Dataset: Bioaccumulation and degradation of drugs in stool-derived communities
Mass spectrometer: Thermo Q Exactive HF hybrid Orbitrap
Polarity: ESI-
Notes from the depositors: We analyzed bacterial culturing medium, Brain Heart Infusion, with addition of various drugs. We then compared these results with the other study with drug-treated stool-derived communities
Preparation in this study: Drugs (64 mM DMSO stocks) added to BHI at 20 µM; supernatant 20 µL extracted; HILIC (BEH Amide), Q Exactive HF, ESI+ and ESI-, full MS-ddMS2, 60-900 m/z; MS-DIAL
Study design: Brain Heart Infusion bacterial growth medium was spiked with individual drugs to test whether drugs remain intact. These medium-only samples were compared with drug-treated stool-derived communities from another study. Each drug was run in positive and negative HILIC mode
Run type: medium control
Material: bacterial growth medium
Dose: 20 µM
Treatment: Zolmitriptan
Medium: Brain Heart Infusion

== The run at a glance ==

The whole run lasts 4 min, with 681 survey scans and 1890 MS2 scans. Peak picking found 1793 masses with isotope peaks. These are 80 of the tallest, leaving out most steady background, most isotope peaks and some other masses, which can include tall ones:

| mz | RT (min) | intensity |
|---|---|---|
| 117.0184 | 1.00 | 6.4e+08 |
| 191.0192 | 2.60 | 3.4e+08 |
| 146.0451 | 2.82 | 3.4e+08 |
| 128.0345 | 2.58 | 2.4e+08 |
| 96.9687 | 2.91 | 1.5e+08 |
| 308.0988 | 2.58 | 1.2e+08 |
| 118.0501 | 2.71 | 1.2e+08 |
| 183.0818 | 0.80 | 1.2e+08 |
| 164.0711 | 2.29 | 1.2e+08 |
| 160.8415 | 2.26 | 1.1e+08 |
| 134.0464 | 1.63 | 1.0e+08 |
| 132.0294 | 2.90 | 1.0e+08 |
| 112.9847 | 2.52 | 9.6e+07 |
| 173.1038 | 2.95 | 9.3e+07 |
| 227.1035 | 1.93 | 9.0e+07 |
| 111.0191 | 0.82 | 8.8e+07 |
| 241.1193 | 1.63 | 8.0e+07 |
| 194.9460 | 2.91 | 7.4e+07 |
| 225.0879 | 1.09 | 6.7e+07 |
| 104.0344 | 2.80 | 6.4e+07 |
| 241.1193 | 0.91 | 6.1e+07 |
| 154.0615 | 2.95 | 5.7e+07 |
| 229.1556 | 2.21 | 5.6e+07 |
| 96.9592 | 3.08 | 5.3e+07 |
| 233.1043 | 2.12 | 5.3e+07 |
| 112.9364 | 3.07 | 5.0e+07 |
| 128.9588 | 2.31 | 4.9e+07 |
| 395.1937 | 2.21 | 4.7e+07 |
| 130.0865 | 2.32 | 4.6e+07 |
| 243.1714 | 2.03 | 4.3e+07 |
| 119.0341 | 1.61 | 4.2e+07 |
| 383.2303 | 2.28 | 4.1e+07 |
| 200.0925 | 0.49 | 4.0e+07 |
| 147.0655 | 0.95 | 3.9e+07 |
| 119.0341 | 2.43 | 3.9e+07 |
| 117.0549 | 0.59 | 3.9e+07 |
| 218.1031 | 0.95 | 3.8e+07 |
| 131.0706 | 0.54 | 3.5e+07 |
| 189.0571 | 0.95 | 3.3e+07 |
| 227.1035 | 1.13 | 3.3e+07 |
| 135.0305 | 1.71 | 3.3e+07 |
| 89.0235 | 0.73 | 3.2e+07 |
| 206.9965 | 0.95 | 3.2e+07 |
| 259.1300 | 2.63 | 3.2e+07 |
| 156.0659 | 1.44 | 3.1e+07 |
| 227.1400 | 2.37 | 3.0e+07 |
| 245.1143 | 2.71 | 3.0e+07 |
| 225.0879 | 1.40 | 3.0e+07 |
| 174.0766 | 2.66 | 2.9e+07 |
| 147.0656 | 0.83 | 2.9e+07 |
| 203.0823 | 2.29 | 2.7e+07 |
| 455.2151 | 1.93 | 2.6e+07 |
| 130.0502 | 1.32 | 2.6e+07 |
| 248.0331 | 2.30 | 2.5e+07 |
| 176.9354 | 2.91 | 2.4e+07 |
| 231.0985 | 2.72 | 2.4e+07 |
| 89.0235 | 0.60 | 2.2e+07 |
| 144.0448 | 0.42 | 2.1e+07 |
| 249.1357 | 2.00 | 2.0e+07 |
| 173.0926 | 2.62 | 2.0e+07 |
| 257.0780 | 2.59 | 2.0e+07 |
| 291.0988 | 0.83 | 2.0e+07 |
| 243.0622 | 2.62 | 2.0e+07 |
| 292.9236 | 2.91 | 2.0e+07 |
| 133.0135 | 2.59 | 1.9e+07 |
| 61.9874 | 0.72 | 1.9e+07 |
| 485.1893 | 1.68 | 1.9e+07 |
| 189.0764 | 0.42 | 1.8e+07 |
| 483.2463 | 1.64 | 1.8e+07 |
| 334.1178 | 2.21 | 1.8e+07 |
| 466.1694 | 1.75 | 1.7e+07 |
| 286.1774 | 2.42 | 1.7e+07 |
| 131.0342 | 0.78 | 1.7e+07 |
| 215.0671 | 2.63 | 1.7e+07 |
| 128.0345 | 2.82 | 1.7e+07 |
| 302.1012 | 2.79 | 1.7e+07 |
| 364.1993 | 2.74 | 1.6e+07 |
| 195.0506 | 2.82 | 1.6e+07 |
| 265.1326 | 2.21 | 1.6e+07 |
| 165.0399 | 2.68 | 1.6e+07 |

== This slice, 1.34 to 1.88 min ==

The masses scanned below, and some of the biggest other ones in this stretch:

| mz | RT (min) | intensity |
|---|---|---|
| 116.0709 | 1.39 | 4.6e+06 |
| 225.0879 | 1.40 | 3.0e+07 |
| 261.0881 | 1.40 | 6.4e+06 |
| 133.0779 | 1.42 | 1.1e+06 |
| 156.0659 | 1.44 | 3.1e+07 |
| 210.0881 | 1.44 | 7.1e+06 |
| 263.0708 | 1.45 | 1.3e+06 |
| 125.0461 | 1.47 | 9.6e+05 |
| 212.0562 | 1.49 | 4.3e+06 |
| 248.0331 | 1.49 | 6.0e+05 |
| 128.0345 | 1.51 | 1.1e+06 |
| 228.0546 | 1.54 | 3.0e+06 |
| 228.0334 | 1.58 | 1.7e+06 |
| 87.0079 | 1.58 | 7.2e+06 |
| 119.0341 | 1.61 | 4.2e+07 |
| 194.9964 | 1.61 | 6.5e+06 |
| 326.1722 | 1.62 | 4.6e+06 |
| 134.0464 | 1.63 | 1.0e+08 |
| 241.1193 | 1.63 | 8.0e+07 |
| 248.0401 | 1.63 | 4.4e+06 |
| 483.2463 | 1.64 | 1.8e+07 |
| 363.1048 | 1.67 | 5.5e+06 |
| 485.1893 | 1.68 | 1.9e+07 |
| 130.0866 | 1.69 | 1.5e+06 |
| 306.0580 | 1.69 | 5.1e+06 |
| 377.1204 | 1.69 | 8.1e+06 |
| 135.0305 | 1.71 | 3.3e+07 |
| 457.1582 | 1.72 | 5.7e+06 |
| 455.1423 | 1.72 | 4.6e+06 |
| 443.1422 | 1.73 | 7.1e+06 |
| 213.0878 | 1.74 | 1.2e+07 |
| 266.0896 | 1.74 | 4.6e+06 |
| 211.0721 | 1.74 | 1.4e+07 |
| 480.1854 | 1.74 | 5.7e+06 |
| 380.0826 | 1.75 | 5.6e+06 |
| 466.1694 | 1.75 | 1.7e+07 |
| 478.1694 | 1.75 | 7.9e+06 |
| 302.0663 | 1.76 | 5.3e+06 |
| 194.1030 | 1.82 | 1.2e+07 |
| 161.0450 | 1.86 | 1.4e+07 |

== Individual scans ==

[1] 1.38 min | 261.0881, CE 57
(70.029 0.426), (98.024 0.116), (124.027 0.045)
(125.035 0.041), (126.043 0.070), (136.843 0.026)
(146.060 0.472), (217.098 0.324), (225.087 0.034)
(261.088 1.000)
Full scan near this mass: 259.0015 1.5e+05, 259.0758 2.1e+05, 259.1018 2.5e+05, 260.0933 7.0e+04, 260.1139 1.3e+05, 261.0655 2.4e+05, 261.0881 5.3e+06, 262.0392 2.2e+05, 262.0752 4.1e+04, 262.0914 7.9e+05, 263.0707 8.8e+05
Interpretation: [M-H]- of C13H14N2O4; a weak lead is O=C(O)CC1NC(=O)C(Cc2ccccc2)NC1=O or something close to it.
Peak formulas, by exact mass:
  261.088 = C13H13N2O4- (precursor)
  217.098 = C12H13N2O2-
  146.060 = C9H8NO-
  125.035 = C5H5N2O2-
  98.024 = C4H4NO2-
  70.029 = C3H4NO-

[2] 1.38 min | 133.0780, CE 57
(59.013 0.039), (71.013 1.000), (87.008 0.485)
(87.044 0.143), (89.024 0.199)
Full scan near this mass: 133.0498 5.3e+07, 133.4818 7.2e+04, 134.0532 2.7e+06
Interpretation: Unassigned. The spectrum may be mixed.

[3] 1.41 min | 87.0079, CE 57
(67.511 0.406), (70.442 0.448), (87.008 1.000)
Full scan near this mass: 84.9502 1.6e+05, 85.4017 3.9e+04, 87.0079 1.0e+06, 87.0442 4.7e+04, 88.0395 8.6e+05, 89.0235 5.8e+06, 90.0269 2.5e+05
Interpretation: Composition C3H3O3-; not identified further. May be an in-source fragment.

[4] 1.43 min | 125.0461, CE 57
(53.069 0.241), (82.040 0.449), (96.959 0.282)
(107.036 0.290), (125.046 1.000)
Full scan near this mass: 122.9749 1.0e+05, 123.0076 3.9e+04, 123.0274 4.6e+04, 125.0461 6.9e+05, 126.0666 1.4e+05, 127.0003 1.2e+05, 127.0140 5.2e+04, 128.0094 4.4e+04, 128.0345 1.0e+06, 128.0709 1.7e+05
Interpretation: [M-H]- of C4H6N4O; best candidate, uncertain: 5-Aminoimidazole-4-carboxamide, NC(=O)c1nc[nH]c1N.
Possible structures for C4H6N4O [M-H]- (probability):
  5-Aminoimidazole-4-carboxamide, NC(=O)c1nc[nH]c1N 0.50
  2-amino-1H-imidazole-5-carboxamide, NC(=O)c1cnc(N)[nH]1 0.04
  something else 0.46
Peak formulas, by exact mass:
  125.046 = C4H5N4O- (precursor)
  107.036 = C4H3N4-
  82.040 = C3H4N3-

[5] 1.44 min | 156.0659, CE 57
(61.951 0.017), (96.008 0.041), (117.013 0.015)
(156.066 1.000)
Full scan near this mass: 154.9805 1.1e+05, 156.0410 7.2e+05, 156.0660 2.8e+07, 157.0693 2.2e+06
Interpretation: C7H10NO3-; most likely C7H11NO3 as [M-H]-. No structure assigned.
Peak formulas, by exact mass:
  156.066 = C7H10NO3- (precursor)
  96.008 = C4H2NO2-

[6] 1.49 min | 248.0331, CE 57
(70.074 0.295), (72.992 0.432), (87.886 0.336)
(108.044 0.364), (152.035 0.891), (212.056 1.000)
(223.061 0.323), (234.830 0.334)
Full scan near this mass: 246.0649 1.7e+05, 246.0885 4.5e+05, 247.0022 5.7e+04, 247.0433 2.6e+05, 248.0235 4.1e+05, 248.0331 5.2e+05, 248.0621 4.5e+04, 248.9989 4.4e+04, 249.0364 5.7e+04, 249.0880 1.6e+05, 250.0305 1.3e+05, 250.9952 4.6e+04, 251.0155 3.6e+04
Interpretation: Tentative composition C9H11ClNO5-.
Peak formulas, by exact mass:
  212.056 = C9H10NO5-
  152.035 = C7H6NO3-
  108.044 = C6H6NO-
  72.992 = C2HO3-

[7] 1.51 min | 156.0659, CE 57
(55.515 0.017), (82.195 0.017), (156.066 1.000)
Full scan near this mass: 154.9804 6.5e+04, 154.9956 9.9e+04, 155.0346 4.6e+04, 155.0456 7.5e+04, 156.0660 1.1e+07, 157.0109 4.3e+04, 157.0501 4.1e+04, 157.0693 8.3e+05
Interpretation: Tentative composition C7H10NO3-. A better scan would help confirm this.

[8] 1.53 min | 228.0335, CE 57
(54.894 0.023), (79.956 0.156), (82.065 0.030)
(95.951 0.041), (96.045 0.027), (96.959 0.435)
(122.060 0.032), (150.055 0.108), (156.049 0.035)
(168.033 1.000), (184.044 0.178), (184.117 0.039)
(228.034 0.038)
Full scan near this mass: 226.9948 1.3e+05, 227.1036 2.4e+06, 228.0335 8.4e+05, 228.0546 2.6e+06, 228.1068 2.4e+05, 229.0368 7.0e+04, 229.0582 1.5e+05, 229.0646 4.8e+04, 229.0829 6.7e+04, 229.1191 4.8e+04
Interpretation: Composition C9H10NO4S-; not identified further. A better scan would help confirm this. The spectrum may be mixed.

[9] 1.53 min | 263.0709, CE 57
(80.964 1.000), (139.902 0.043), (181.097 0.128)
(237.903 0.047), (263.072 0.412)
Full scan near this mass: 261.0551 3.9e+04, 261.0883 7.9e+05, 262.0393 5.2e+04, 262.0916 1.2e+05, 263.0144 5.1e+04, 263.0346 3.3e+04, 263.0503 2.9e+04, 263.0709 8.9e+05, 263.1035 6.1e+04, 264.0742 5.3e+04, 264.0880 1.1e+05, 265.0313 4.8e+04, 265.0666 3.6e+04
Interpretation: C9H15N2O5S-; most likely C9H16N2O5S as [M-H]-. No structure assigned. Likely class: Carboxylic acids and derivatives. A better scan would help confirm this.
Peak formulas, by exact mass:
  181.097 = C9H13N2O2-
  80.964 = HO3S-

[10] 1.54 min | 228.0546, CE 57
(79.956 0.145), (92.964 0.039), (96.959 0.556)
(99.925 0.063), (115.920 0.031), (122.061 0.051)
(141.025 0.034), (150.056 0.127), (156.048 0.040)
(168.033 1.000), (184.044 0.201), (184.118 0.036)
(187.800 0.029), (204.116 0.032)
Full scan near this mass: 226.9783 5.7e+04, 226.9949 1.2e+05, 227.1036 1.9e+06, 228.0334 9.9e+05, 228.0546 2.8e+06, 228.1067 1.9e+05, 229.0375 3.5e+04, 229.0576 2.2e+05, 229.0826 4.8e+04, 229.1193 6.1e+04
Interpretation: C6H14NO6S-; most likely C4H11NO4S as [M+CH3COO]-. No structure assigned.
Possible structures for C4H11NO4S [M+CH3COO]- (probability):
  [2-(dimethylamino)ethoxy]sulfonic acid, CN(C)CCOS(=O)(=O)O 0.10
  (2-amino-2-methylpropyl) hydrogen sulfate, CC(C)(N)COS(=O)(=O)O 0.04
  2-(ethylamino)ethyl hydrogen sulfate, CCNCCOS(=O)(=O)O 0.03
  something else 0.83
Peak formulas, by exact mass:
  168.033 = C4H10NO4S-
  96.959 = HO4S-

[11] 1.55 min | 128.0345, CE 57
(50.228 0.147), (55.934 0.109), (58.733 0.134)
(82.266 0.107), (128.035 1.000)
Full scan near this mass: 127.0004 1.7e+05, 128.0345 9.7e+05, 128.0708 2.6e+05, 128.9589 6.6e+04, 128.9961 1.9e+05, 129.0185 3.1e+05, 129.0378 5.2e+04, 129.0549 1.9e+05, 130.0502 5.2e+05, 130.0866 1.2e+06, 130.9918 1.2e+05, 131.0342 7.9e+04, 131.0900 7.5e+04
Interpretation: Tentative composition C5H6NO3-. A better scan would help confirm this.

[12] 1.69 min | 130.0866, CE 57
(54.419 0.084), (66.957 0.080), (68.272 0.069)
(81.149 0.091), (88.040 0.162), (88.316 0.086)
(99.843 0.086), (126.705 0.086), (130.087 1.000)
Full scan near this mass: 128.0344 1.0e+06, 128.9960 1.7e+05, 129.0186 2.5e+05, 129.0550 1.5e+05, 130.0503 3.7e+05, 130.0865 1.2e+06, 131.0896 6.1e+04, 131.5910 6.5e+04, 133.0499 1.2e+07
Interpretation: Composition C6H12NO2-; not identified further. A better scan would help confirm this.

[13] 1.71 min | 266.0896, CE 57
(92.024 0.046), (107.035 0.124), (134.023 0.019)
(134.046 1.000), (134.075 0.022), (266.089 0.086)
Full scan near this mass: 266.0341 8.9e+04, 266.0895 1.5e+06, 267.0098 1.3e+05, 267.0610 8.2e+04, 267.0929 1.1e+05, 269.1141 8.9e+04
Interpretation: Likely Adenosine, Nc1ncnc2c1ncn2C1OC(CO)C(O)C1O (C10H13N5O4, [M-H]-).
Possible structures for C10H13N5O4 [M-H]- (probability):
  Adenosine, Nc1ncnc2c1ncn2C1OC(CO)C(O)C1O 0.78
  something else 0.22
Peak formulas, by exact mass:
  266.089 = C10H12N5O4- (precursor)
  134.046 = C5H4N5- deprotonated adenine
  92.024 = C4H2N3-

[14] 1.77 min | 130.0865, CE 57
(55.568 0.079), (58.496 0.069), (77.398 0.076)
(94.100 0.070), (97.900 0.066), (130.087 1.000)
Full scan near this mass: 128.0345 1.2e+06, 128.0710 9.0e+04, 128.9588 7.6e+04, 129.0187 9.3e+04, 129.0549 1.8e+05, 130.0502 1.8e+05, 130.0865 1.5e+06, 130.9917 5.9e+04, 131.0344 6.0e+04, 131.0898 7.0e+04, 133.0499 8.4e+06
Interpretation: Tentative composition C6H12NO2-. A better scan would help confirm this.

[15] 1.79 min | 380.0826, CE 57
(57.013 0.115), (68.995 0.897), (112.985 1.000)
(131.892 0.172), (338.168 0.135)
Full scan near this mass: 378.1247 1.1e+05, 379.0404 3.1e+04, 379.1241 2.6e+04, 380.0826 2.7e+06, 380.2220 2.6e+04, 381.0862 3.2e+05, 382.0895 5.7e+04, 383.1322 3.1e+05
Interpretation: Comes out with scan 13, and together they fit one molecule, C10H13N5O4, as [M-H]- there and [M+CF3COO]- here. Likely Adenosine, Nc1ncnc2c1ncn2C1OC(CO)C(O)C1O (C10H13N5O4, [M+CF3COO]-). Another ion of the same compound would help confirm this.
Peak formulas, by exact mass:
  112.985 = C2F3O2-
  68.995 = CF3-
  57.013 = C3H2F-

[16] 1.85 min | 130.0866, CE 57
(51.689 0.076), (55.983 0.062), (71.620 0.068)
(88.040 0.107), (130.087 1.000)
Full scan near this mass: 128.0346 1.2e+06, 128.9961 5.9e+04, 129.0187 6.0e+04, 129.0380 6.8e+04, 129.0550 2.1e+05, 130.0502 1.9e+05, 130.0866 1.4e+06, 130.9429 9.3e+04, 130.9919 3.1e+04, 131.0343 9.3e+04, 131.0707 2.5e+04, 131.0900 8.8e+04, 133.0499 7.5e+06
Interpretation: Tentative composition C6H12NO2-. A better scan would help confirm this.

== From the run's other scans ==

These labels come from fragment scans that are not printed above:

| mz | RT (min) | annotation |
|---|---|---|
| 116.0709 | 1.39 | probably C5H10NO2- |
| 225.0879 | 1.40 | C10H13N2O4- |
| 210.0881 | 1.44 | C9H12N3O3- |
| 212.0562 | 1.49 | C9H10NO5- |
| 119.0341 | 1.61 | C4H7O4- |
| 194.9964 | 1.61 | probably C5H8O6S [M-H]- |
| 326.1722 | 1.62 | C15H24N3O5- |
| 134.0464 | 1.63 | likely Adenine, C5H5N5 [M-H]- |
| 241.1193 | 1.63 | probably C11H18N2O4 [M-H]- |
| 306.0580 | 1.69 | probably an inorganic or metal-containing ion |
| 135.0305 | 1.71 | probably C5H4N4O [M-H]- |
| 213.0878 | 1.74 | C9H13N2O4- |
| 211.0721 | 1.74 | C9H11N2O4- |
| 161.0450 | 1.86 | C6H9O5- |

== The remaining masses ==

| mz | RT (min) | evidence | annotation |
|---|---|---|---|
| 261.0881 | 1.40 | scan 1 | tentatively O=C(O)CC1NC(=O)C(Cc2ccccc2)NC1=O or an isomer, C13H14N2O4 [M-H]- |
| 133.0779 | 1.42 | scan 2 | unknown |
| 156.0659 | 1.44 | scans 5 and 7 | probably C7H11NO3 [M-H]- |
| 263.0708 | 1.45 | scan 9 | probably C9H16N2O5S [M-H]- |
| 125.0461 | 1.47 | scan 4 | tentatively 5-Aminoimidazole-4-carboxamide, C4H6N4O [M-H]- |
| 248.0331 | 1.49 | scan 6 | tentatively C9H11ClNO5- |
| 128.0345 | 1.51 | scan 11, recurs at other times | tentatively C5H6NO3- (perhaps background, or a peak's tail) |
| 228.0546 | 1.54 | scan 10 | probably C4H11NO4S [M+CH3COO]- |
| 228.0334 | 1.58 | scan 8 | probably C9H10NO4S- (the spectrum may be mixed) |
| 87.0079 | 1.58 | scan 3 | probably C3H3O3- |
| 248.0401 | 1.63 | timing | probably [M+CF3COO]- of the molecule that gives 134.0464 (likely Adenine) |
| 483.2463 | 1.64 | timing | probably [2M-H]- of the molecule that gives 241.1193 (C11H18N2O4) |
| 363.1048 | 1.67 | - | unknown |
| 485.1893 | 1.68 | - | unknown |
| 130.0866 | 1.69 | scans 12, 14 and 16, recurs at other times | probably C6H12NO2- (perhaps background, or a peak's tail) |
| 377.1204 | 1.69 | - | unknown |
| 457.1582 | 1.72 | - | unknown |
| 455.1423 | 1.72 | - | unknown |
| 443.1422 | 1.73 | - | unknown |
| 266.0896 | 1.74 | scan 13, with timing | probably [M-H]- of the molecule that gives 380.0826 (likely Adenosine) |
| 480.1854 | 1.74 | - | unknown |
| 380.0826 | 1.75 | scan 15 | likely Adenosine, C10H13N5O4 [M+CF3COO]- |
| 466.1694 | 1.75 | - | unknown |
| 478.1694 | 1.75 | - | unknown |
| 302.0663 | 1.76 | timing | probably [M+Cl]- of the molecule that gives 380.0826 (likely Adenosine) |
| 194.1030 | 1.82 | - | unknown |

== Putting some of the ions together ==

- At 1.63 min, 2 masses probably come from one molecule, likely Adenine (C5H5N5): 134.0464 [M-H]- and 248.0401 [M+CF3COO]-.
- At 1.63 min, 2 masses probably come from one molecule, C11H18N2O4: 241.1193 [M-H]- and 483.2463 [2M-H]-.
- At 1.75 min, 3 masses probably come from one molecule, likely Adenosine (C10H13N5O4): 380.0826 [M+CF3COO]-, 266.0896 [M-H]- and 302.0663 [M+Cl]-.